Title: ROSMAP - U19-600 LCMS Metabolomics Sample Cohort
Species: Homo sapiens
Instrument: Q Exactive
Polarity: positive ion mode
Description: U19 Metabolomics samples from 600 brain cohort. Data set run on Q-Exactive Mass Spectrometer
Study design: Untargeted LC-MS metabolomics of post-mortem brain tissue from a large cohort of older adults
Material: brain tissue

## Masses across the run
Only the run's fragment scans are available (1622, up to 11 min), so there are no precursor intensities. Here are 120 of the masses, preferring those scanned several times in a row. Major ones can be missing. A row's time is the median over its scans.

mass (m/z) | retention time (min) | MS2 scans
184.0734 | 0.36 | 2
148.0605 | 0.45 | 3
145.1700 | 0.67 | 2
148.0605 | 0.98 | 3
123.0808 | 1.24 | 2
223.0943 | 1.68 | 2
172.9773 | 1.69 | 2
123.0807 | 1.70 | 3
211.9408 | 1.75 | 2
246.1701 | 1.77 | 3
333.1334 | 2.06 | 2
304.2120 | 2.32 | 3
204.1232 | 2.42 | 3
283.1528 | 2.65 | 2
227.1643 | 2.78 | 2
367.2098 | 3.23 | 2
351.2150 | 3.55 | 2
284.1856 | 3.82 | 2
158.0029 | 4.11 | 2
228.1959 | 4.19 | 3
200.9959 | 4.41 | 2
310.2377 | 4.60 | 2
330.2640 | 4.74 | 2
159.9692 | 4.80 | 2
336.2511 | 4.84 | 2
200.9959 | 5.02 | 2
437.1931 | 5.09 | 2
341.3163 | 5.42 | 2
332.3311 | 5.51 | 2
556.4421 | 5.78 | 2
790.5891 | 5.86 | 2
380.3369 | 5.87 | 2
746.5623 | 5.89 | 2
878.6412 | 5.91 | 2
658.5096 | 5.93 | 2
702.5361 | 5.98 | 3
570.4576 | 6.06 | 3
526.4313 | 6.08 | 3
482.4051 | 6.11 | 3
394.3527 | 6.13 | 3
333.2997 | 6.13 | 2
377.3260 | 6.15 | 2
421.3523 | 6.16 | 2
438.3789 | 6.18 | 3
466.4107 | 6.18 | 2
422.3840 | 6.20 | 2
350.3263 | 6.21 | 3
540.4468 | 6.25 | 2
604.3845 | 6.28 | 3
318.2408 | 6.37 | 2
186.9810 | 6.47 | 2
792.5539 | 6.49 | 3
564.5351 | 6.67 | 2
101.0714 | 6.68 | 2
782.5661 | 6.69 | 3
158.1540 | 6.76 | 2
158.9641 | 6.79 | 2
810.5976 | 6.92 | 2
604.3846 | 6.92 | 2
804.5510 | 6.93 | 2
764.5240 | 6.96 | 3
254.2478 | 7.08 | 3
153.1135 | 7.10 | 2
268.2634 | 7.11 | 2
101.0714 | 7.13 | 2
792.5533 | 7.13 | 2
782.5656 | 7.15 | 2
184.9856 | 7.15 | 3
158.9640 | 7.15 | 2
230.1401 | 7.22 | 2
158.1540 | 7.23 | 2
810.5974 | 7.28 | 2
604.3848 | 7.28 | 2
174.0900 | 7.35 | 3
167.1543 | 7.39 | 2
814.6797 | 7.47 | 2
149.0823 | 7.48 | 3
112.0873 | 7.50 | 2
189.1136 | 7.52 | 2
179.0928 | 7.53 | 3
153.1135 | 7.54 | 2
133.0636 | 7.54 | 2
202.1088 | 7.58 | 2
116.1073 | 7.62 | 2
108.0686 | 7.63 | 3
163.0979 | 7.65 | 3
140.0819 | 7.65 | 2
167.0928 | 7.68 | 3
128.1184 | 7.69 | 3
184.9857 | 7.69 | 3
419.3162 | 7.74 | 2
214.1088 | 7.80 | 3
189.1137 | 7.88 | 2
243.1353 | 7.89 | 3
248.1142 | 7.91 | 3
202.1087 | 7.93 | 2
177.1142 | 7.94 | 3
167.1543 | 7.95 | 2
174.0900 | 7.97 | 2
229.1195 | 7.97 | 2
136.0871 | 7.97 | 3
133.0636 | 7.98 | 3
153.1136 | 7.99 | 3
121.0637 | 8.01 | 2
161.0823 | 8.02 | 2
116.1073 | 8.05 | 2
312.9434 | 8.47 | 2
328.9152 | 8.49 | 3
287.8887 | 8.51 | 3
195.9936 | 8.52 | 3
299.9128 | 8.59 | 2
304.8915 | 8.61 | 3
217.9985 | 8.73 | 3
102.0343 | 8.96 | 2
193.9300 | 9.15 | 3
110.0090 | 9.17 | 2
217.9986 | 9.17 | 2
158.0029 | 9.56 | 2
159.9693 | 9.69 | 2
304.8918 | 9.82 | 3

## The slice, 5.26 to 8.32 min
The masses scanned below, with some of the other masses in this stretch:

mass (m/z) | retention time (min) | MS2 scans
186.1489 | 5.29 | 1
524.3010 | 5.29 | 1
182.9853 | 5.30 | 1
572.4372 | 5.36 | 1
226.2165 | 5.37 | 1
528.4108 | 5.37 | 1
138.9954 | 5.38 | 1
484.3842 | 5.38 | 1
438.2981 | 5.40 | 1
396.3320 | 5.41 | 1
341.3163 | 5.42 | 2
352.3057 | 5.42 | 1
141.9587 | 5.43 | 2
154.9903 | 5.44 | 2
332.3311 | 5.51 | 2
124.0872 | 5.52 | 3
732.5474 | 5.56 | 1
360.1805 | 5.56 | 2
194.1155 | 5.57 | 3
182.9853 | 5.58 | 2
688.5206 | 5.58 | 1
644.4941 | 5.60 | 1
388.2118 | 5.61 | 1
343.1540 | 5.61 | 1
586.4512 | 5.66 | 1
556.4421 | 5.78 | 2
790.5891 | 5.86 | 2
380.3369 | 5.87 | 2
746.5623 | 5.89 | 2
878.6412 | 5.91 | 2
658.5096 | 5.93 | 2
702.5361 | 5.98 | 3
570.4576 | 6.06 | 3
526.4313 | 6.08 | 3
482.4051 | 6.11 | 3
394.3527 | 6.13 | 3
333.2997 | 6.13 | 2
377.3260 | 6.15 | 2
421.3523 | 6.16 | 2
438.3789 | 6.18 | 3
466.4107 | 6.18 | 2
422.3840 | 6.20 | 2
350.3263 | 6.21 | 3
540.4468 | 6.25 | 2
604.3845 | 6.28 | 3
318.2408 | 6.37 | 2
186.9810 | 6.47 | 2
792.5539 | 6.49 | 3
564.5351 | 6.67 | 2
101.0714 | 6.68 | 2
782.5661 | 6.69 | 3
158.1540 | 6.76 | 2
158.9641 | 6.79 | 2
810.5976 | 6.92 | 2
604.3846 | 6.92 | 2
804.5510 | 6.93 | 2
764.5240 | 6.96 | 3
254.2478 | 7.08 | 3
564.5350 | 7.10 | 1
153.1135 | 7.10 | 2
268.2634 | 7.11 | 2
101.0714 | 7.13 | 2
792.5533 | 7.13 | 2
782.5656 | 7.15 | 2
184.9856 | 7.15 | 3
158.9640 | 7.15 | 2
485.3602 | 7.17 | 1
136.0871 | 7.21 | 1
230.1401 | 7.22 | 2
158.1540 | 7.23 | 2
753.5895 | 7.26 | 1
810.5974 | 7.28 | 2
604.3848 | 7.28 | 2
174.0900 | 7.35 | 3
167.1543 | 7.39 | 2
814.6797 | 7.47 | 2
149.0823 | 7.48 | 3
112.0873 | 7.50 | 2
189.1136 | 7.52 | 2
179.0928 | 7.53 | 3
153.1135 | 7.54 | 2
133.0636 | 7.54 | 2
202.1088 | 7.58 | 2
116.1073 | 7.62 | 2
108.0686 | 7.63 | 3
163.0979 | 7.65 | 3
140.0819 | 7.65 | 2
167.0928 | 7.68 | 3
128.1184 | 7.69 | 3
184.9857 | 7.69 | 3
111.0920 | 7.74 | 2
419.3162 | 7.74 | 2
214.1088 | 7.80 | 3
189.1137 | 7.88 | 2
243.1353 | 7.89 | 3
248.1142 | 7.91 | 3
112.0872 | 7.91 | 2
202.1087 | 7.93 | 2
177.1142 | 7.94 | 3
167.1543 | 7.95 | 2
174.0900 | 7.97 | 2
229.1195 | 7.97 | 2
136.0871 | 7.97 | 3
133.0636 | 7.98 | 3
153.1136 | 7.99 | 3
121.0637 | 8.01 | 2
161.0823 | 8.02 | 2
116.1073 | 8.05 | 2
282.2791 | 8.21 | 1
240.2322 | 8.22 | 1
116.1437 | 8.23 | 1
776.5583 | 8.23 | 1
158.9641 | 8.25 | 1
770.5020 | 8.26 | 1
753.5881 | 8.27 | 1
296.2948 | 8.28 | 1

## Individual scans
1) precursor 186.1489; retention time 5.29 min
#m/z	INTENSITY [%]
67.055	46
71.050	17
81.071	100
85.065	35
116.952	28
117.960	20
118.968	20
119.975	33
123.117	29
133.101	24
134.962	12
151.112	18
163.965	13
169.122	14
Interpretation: C10H20NO2+; most likely C10H16O2 as [M+NH4]+. No structure assigned. Estimated probability 0.77.

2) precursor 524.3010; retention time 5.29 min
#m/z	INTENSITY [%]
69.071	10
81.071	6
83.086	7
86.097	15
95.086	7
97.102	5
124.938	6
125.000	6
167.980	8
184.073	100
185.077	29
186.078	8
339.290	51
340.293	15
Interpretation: Fragments with one fitting formula: 97.102 C7H13+, 95.086 C7H11+, 86.097 C5H12N+, 83.086 C6H11+, 81.071 C6H9+.

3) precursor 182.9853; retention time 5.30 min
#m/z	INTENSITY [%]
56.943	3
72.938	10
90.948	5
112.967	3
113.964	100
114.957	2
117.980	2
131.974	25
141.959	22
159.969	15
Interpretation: Likely inorganic or metal-containing ion. Estimated probability 0.80.

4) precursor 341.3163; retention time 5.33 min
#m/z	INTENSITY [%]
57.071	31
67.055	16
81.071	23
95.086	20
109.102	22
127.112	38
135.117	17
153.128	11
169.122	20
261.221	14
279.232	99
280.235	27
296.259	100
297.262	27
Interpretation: Assigned ions: 296.259 C18H34NO2+, 127.112 C8H15O+, 109.102 C8H13+, 95.086 C7H11+, 81.071 C6H9+, 57.071 C4H9+. Tentative composition C20H41N2O2+. Estimated probability 0.69.

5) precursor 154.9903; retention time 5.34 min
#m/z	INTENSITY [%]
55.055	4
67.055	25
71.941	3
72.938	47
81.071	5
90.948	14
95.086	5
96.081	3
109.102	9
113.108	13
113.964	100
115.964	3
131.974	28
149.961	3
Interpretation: Reads as iron adduct ion (FeC4H7N2O+). Estimated probability 0.94.

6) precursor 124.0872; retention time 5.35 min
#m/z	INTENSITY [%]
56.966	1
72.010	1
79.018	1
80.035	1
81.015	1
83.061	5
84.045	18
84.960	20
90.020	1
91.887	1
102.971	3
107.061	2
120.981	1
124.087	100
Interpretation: Tentative composition C6H10N3+. A better scan would help confirm this.

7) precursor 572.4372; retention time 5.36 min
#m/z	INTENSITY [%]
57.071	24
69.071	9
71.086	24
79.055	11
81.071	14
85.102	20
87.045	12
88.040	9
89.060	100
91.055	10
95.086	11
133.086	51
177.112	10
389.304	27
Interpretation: Tentatively CCCCCCCCCCOCCOCCOCCOCCOCCOCCOCCOCCOCCO or a related isomer (C28H58O10, [M+NH4]+). Estimated probability 0.60. Class: Organooxygen compounds.

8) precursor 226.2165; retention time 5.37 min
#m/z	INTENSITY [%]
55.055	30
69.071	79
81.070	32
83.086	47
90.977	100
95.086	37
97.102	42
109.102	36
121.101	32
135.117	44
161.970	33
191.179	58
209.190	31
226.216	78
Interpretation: Fragment formulas: 191.179 C14H23+, 69.071 C5H9+. Composition C14H28NO+; not identified further. Estimated probability 1.00.

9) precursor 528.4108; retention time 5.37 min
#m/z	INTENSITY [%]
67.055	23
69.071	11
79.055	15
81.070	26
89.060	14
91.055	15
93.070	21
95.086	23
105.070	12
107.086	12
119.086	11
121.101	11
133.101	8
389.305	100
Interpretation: Tentative composition C26H58NO9+. A better scan would help confirm this. Estimated probability 0.85.

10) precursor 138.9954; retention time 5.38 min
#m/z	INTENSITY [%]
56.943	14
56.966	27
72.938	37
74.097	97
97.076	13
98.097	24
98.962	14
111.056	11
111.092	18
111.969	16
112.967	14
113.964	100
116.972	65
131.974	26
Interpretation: Likely inorganic or metal-containing ion. Estimated probability 0.80.

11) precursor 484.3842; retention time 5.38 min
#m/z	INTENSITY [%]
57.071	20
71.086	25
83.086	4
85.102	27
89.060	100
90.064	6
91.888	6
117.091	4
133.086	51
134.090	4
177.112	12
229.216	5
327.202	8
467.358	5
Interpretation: Tentatively CCCCCCCCCCOCCOCCOCCOCCOCCOCCOCCO or a related isomer (C24H50O8, [M+NH4]+). Estimated probability 0.67.

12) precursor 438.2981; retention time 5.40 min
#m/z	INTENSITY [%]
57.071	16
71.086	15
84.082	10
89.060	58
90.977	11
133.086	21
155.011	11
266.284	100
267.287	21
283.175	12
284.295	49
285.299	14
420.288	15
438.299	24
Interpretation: Likely the lipid LPE O-16:1 (C21H44NO6P, [M+H]+). A better scan would help confirm this. Estimated probability 0.76.

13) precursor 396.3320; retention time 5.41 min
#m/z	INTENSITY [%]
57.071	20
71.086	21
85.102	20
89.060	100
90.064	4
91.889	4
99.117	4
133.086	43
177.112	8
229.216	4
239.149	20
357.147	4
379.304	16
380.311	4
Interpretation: Tentatively 2-[2-[2-[2-(2-decoxyethoxy)ethoxy]ethoxy]ethoxy]ethanol, CCCCCCCCCCOCCOCCOCCOCCOCCO or a related isomer (C20H42O6, [M+NH4]+). Estimated probability 0.52. Class: Organooxygen compounds.

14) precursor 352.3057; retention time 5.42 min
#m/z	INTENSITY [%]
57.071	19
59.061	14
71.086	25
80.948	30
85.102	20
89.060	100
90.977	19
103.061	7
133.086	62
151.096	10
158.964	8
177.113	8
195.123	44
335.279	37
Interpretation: Peaks explained: 195.123 C8H19O5+, 85.102 C6H13+, 71.086 C5H11+. Tentatively 2-[2-[2-(2-decoxyethoxy)ethoxy]ethoxy]ethanol, CCCCCCCCCCOCCOCCOCCOCCO or a related isomer (C18H38O5, [M+NH4]+). Estimated probability 0.61.

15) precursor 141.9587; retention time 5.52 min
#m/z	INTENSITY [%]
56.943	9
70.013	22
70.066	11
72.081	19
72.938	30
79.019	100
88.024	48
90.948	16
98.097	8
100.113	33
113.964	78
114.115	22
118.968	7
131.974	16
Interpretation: Reads as iron adduct ion (FeC3H4NO2+). A better scan would help confirm this. Estimated probability 0.95.

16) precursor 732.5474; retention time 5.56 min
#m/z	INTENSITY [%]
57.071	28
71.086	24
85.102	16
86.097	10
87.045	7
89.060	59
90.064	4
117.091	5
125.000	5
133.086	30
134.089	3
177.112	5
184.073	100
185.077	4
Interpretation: Fragments with one fitting formula: 133.086 C6H13O3+, 89.060 C4H9O2+, 87.045 C4H7O2+, 86.097 C5H12N+, 85.102 C6H13+.

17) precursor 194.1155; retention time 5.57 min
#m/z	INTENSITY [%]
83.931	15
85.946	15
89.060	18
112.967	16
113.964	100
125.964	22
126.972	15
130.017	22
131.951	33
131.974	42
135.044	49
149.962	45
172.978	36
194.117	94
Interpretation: Likely inorganic or metal-containing ion. A better scan would help confirm this. Estimated probability 0.78.

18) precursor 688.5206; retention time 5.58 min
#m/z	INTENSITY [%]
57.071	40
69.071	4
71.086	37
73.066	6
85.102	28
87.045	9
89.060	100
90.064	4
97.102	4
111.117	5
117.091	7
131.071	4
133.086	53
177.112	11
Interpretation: Tentatively CCCCCCCCCCCCOCCOCCOCCOCCOCCOCCOCCOCCOCCOCCOCCO or a related isomer (C34H70O12, [M+NH4]+). Estimated probability 0.57. Class: Organooxygen compounds.

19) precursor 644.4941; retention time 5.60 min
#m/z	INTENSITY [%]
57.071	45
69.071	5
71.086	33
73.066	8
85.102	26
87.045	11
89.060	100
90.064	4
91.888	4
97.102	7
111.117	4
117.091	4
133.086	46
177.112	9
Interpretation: Tentatively CCCCCCCCCCCCOCCOCCOCCOCCOCCOCCOCCOCCOCCOCCO or a related isomer (C32H66O11, [M+NH4]+). Estimated probability 0.53.

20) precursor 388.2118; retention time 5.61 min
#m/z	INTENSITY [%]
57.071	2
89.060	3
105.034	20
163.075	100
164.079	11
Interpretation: Assigned product ions: 163.075 C10H11O2+, 105.034 C7H5O+. Tentative composition C22H30NO5+. Estimated probability 0.90.

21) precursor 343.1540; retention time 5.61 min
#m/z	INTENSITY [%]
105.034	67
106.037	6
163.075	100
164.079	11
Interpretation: Assigned ions: 163.075 C10H11O2+, 105.034 C7H5O+. [M+H]+ of C20H22O5; best candidate, uncertain: Di(propylene glycol) dibenzoate, CC(COCC(C)OC(=O)c1ccccc1)OC(=O)c1ccccc1. Estimated probability 0.61.
Ranked candidates for C20H22O5 [M+H]+:
  Di(propylene glycol) dibenzoate, CC(COCC(C)OC(=O)c1ccccc1)OC(=O)c1ccccc1 (0.61)
  2-(2-benzoyloxypropoxy)propyl benzoate, CC(COC(=O)c1ccccc1)OCC(C)OC(=O)c1ccccc1 (0.11)
  3-(3-benzoyloxypropoxy)propyl benzoate, O=C(OCCCOCCCOC(=O)c1ccccc1)c1ccccc1 (0.10)
  2-(1-benzoyloxypropan-2-yloxy)propyl benzoate, CC(COC(=O)c1ccccc1)OC(C)COC(=O)c1ccccc1 (0.09)
  not listed (0.09)

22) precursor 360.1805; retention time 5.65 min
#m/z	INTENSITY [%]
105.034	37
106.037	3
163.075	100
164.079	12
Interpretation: Comes out with scan 21, and the two masses fit one molecule, C20H22O5, as [M+H]+ there and [M+NH4]+ here. [M+NH4]+ of C20H22O5; best candidate, uncertain: Di(propylene glycol) dibenzoate, CC(COCC(C)OC(=O)c1ccccc1)OC(=O)c1ccccc1. Estimated probability 0.63.
Ranked candidates for C20H22O5 [M+NH4]+:
  Di(propylene glycol) dibenzoate, CC(COCC(C)OC(=O)c1ccccc1)OC(=O)c1ccccc1 (0.63)
  2-(2-benzoyloxypropoxy)propyl benzoate, CC(COC(=O)c1ccccc1)OCC(C)OC(=O)c1ccccc1 (0.14)
  2-(1-benzoyloxypropan-2-yloxy)propyl benzoate, CC(COC(=O)c1ccccc1)OC(C)COC(=O)c1ccccc1 (0.06)
  3-(3-benzoyloxypropoxy)propyl benzoate, O=C(OCCCOCCCOC(=O)c1ccccc1)c1ccccc1 (0.04)
  not listed (0.13)

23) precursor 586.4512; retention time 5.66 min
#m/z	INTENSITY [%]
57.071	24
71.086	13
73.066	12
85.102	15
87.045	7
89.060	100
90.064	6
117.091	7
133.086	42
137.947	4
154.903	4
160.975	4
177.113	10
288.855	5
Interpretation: Tentatively CCCCCCCCCCCOCCOCCOCCOCCOCCOCCOCCOCCOCCO or a related isomer (C29H60O10, [M+NH4]+). Estimated probability 0.52.

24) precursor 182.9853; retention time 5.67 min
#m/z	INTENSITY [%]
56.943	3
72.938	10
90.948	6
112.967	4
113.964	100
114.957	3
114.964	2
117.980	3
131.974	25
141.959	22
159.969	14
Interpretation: Likely inorganic or metal-containing ion. Estimated probability 0.80.

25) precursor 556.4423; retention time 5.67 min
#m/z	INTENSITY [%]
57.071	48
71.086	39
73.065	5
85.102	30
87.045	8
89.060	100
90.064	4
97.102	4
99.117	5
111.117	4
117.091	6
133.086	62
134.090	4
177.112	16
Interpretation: Peaks explained: 133.086 C6H13O3+, 89.060 C4H9O2+. [M+NH4]+ of C28H58O9; probably Octaethylene glycol monododecyl ether, CCCCCCCCCCCCOCCOCCOCCOCCOCCOCCOCCOCCO or a near isomer. Estimated probability 0.74.

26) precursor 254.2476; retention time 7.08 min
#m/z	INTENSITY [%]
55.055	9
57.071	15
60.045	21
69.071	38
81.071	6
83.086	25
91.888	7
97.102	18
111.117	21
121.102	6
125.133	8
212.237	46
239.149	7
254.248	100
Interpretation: Fragments: 212.237 C14H30N+, 69.071 C5H9+. C16H32NO+; most likely C16H31NO as [M+H]+. No structure assigned. Estimated probability 0.86.
Ranked candidates for C16H31NO [M+H]+:
  N-[(E)-tetradec-2-enyl]acetamide, CCCCCCCCCCCC=CCNC(C)=O (0.22)
  not listed (0.78)

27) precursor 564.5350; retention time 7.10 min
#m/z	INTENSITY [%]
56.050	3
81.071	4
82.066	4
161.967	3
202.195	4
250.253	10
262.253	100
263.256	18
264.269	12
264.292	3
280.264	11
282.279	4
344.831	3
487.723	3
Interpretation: Tentatively the lipid Cer 36:2;O2 (C36H69NO3, [M+H]+). Estimated probability 0.51.

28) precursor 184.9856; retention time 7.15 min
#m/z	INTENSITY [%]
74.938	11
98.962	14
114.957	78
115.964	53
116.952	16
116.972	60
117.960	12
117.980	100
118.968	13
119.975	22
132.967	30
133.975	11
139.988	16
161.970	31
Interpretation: Likely inorganic or metal-containing ion. Estimated probability 0.80.

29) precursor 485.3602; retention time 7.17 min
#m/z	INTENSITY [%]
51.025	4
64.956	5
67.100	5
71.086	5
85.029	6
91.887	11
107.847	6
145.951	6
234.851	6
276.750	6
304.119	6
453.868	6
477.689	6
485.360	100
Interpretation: Composition C29H50NaO4+; not identified further. Another ion of the same compound would help confirm this.

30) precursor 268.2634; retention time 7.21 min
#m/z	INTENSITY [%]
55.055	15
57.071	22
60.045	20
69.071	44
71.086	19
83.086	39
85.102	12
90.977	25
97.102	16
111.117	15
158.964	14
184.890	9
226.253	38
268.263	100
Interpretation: Tentative composition C17H34NO+. Estimated probability 0.88.

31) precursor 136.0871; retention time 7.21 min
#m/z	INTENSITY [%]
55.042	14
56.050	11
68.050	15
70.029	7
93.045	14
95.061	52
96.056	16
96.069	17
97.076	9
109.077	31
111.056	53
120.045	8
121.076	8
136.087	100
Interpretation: Composition C7H10N3+; not identified further. Estimated probability 0.94.

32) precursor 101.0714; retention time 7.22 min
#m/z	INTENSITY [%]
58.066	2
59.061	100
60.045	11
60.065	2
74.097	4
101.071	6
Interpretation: C4H9N2O+; most likely C4H8N2O as [M+H]+. No structure assigned. Estimated probability 0.82. Class: Carboxylic acids and derivatives.
Ranked candidates for C4H8N2O [M+H]+:
  N-(1-aminoethylidene)acetamide, CC(=O)N=C(C)N (0.20)
  N-(methyliminomethyl)acetamide, CN=CNC(C)=O (0.05)
  not listed (0.75)

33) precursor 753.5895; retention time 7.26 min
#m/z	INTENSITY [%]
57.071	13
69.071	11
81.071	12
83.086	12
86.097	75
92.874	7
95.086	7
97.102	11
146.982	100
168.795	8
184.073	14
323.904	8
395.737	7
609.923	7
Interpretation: Tentatively the lipid SM 36:1;O2 (C41H83N2O6P, [M+Na]+). Estimated probability 0.67.

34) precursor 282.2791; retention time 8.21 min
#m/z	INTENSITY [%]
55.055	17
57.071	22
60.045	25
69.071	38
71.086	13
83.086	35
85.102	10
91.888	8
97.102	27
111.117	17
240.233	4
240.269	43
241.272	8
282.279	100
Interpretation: Fragments: 240.269 C16H34N+, 97.102 C7H13+, 83.086 C6H11+, 69.071 C5H9+, 60.045 C2H6NO+, 57.071 C4H9+. Composition C18H36NO+; not identified further. Estimated probability 1.00.
Ranked candidates:
  N-[(E)-hexadec-2-enyl]acetamide, CCCCCCCCCCCCCC=CCNC(C)=O as [M+H]+ (0.26)
  N-[(2S,3R)-3-hydroxyhexadecan-2-yl]acetamide, CCCCCCCCCCCCCC(O)C(C)NC(C)=O as [M+H-H2O]+ (0.08)
  not listed (0.66)

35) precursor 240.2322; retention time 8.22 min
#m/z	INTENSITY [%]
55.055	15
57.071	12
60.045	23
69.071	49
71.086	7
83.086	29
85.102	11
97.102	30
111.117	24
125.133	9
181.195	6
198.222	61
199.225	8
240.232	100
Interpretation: Composition C15H30NO+; not identified further. Estimated probability 1.00.

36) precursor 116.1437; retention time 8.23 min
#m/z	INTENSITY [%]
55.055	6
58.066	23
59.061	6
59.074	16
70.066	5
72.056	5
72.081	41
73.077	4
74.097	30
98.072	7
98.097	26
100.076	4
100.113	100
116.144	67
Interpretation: Assigned ions: 100.113 C6H14N+, 72.081 C4H10N+. Composition C7H18N+; not identified further. Estimated probability 0.98. Class: Organonitrogen compounds.
Ranked candidates for C7H17N [M+H]+:
  Tuaminoheptane, CCCCCC(C)N (0.06)
  CCCN(CC)CC (0.04)
  not listed (0.90)

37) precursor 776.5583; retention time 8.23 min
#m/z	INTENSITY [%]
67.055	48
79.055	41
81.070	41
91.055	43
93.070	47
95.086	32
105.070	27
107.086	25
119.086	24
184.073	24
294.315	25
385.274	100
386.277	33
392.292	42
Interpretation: Composition C45H79NO7P+; not identified further. Estimated probability 0.99. Class: Glycerophospholipids.

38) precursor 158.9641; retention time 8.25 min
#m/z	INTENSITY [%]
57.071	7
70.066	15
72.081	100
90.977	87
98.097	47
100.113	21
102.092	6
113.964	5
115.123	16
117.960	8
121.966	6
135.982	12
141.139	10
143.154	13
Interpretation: Likely salt cluster ion. A better scan would help confirm this. Estimated probability 0.75.

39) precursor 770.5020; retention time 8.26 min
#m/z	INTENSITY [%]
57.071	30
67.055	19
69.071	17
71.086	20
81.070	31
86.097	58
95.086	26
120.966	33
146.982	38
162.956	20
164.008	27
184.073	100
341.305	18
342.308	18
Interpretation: Fragments with one fitting formula: 95.086 C7H11+, 86.097 C5H12N+, 81.070 C6H9+.

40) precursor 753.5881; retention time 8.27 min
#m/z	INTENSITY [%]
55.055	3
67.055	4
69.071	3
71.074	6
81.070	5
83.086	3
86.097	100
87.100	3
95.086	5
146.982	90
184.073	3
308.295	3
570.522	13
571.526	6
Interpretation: Tentatively the lipid SM 36:1;O2 (C41H83N2O6P, [M+Na]+). Estimated probability 0.55.

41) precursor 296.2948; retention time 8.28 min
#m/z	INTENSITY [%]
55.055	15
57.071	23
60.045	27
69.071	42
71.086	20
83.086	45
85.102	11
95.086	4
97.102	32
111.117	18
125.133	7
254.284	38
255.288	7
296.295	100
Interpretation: Peaks explained: 254.284 C17H36N+, 97.102 C7H13+, 83.086 C6H11+, 69.071 C5H9+, 60.045 C2H6NO+, 57.071 C4H9+. Composition C19H38NO+; not identified further. Estimated probability 1.00.

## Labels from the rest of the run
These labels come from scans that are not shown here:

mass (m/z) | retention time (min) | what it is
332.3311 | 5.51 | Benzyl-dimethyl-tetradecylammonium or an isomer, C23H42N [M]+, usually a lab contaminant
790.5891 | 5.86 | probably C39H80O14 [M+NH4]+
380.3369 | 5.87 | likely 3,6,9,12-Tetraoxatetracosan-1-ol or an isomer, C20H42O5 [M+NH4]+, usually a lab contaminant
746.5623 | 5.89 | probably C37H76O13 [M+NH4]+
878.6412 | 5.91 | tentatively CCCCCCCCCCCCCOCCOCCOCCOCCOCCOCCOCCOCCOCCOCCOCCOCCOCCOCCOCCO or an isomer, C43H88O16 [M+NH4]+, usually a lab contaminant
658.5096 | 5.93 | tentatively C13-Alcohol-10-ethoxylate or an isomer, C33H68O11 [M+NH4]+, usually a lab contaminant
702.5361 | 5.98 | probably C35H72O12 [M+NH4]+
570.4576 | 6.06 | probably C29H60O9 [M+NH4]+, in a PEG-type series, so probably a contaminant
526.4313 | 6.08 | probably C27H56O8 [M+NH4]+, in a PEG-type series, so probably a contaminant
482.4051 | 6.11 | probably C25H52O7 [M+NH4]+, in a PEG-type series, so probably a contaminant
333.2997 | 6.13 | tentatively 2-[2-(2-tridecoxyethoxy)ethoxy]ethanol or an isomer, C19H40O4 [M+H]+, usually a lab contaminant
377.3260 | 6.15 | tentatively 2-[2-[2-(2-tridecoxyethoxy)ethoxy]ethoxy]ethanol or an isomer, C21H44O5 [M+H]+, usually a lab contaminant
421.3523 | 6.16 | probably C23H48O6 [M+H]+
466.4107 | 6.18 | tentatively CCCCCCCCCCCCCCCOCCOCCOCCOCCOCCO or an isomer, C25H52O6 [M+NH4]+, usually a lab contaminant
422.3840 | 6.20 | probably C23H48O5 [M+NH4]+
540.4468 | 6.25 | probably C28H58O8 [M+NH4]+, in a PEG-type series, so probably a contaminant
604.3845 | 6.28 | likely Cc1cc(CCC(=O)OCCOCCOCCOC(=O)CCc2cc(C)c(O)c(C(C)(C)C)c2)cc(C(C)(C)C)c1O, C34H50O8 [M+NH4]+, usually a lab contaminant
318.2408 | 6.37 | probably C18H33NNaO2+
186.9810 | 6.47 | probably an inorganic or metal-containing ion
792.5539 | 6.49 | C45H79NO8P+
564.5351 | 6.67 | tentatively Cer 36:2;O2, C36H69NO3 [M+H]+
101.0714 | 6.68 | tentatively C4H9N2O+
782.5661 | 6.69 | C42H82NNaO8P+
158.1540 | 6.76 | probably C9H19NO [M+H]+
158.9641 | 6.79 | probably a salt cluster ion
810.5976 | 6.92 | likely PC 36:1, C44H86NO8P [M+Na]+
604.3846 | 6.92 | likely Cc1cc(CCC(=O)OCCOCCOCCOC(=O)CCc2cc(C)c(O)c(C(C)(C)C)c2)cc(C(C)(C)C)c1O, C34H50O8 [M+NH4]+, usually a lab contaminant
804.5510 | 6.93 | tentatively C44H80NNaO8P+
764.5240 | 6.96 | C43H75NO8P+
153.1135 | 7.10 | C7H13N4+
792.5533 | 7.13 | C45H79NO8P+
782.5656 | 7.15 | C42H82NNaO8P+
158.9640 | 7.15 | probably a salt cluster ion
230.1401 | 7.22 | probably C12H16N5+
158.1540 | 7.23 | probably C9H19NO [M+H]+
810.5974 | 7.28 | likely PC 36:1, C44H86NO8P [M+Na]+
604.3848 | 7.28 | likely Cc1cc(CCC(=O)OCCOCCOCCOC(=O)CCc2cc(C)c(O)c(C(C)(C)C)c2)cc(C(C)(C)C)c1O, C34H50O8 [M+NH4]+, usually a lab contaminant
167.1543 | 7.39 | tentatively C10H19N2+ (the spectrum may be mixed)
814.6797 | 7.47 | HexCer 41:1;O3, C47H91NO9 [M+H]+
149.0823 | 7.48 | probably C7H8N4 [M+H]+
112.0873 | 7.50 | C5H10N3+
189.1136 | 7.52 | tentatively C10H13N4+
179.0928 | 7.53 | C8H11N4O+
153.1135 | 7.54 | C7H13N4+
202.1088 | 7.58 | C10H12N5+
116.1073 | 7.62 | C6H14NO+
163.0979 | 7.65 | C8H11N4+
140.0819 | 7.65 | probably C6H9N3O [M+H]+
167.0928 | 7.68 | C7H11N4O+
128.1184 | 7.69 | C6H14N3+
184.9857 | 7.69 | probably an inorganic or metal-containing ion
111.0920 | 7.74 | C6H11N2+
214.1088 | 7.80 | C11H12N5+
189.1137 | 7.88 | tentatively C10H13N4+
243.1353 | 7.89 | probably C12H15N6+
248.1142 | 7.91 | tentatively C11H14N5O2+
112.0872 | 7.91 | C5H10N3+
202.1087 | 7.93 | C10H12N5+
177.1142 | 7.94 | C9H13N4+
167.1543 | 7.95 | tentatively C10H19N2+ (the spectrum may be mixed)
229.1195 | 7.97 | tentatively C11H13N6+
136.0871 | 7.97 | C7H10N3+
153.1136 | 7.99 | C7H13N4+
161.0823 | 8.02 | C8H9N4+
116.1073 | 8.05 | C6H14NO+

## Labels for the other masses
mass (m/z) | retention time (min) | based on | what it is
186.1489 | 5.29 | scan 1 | probably C10H16O2 [M+NH4]+
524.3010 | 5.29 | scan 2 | no label
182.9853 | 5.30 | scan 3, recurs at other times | probably an inorganic or metal-containing ion (perhaps background, or a peak's tail)
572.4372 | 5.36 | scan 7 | tentatively CCCCCCCCCCOCCOCCOCCOCCOCCOCCOCCOCCOCCO or an isomer, C28H58O10 [M+NH4]+, usually a lab contaminant
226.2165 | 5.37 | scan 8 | C14H28NO+
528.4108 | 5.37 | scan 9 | tentatively C26H58NO9+
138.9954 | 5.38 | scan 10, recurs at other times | probably an inorganic or metal-containing ion (perhaps background, or a peak's tail)
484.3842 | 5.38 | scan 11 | tentatively CCCCCCCCCCOCCOCCOCCOCCOCCOCCOCCO or an isomer, C24H50O8 [M+NH4]+, usually a lab contaminant
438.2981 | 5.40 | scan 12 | likely LPE O-16:1, C21H44NO6P [M+H]+
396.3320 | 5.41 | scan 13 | tentatively 2-[2-[2-[2-(2-decoxyethoxy)ethoxy]ethoxy]ethoxy]ethanol or an isomer, C20H42O6 [M+NH4]+, usually a lab contaminant
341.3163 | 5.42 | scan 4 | tentatively C20H41N2O2+
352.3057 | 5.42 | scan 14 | tentatively 2-[2-[2-(2-decoxyethoxy)ethoxy]ethoxy]ethanol or an isomer, C18H38O5 [M+NH4]+, usually a lab contaminant
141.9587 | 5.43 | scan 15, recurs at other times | probably an iron adduct ion (perhaps background, or a peak's tail)
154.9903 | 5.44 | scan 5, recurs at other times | probably an iron adduct ion (perhaps background, or a peak's tail)
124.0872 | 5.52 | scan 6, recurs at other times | tentatively C6H10N3+ (perhaps background, or a peak's tail)
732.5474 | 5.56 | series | likely an ethoxylated polymer, one of a series with steps of C2H4O
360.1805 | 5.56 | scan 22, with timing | probably [M+NH4]+ of the molecule that gives 343.1540 (tentatively Di(propylene glycol) dibenzoate), usually a lab contaminant
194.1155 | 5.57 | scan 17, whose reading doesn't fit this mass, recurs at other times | no label (perhaps background, or a peak's tail)
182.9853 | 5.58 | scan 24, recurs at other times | probably an inorganic or metal-containing ion (perhaps background, or a peak's tail)
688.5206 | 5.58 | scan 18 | tentatively CCCCCCCCCCCCOCCOCCOCCOCCOCCOCCOCCOCCOCCOCCOCCO or an isomer, C34H70O12 [M+NH4]+, usually a lab contaminant
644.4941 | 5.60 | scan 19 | tentatively CCCCCCCCCCCCOCCOCCOCCOCCOCCOCCOCCOCCOCCOCCO or an isomer, C32H66O11 [M+NH4]+, usually a lab contaminant
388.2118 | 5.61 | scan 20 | tentatively C22H30NO5+
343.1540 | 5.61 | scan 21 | tentatively Di(propylene glycol) dibenzoate, C20H22O5 [M+H]+, usually a lab contaminant
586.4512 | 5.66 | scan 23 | tentatively CCCCCCCCCCCOCCOCCOCCOCCOCCOCCOCCOCCOCCO or an isomer, C29H60O10 [M+NH4]+, usually a lab contaminant
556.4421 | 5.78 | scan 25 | likely Octaethylene glycol monododecyl ether or an isomer, C28H58O9 [M+NH4]+, usually a lab contaminant
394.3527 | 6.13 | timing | probably [M+NH4]+ of the molecule that gives 377.3260 (C21H44O5), usually a lab contaminant
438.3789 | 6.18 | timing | probably [M+NH4]+ of the molecule that gives 421.3523 (C23H48O6)
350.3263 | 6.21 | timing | probably [M+NH4]+ of the molecule that gives 333.2997 (tentatively 2-[2-(2-tridecoxyethoxy)ethoxy]ethanol or an isomer), usually a lab contaminant
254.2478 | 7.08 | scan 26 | probably C16H31NO [M+H]+
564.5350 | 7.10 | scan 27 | tentatively Cer 36:2;O2, C36H69NO3 [M+H]+
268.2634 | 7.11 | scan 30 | tentatively C17H34NO+
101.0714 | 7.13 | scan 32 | probably C4H8N2O [M+H]+
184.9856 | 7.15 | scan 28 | probably an inorganic or metal-containing ion
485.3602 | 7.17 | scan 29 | probably C29H50NaO4+
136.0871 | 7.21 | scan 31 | C7H10N3+
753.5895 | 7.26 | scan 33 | tentatively SM 36:1;O2, C41H83N2O6P [M+Na]+
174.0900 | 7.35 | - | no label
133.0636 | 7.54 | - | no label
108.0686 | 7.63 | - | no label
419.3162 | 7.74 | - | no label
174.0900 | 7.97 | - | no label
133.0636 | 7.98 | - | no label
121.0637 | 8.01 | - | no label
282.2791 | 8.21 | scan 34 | C18H36NO+
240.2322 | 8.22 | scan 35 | C15H30NO+
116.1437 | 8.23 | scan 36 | C7H18N+
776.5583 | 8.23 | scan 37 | C45H79NO7P+
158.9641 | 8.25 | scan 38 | probably a salt cluster ion
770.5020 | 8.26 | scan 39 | no label
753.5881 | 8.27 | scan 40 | tentatively SM 36:1;O2, C41H83N2O6P [M+Na]+
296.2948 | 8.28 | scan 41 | C19H38NO+

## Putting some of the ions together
- At 5.61 min, 2 masses probably come from one molecule, tentatively Di(propylene glycol) dibenzoate (C20H22O5), usually a lab contaminant: 343.1540 [M+H]+ and 360.1805 [M+NH4]+.
- At 6.13 min, 2 masses probably come from one molecule, tentatively 2-[2-(2-tridecoxyethoxy)ethoxy]ethanol or an isomer (C19H40O4), usually a lab contaminant: 333.2997 [M+H]+ and 350.3263 [M+NH4]+.
- At 6.15 min, 2 masses probably come from one molecule, tentatively 2-[2-[2-(2-tridecoxyethoxy)ethoxy]ethoxy]ethanol or an isomer (C21H44O5), usually a lab contaminant: 377.3260 [M+H]+ and 394.3527 [M+NH4]+.
- At 6.16 min, 2 masses probably come from one molecule, C23H48O6: 421.3523 [M+H]+ and 438.3789 [M+NH4]+.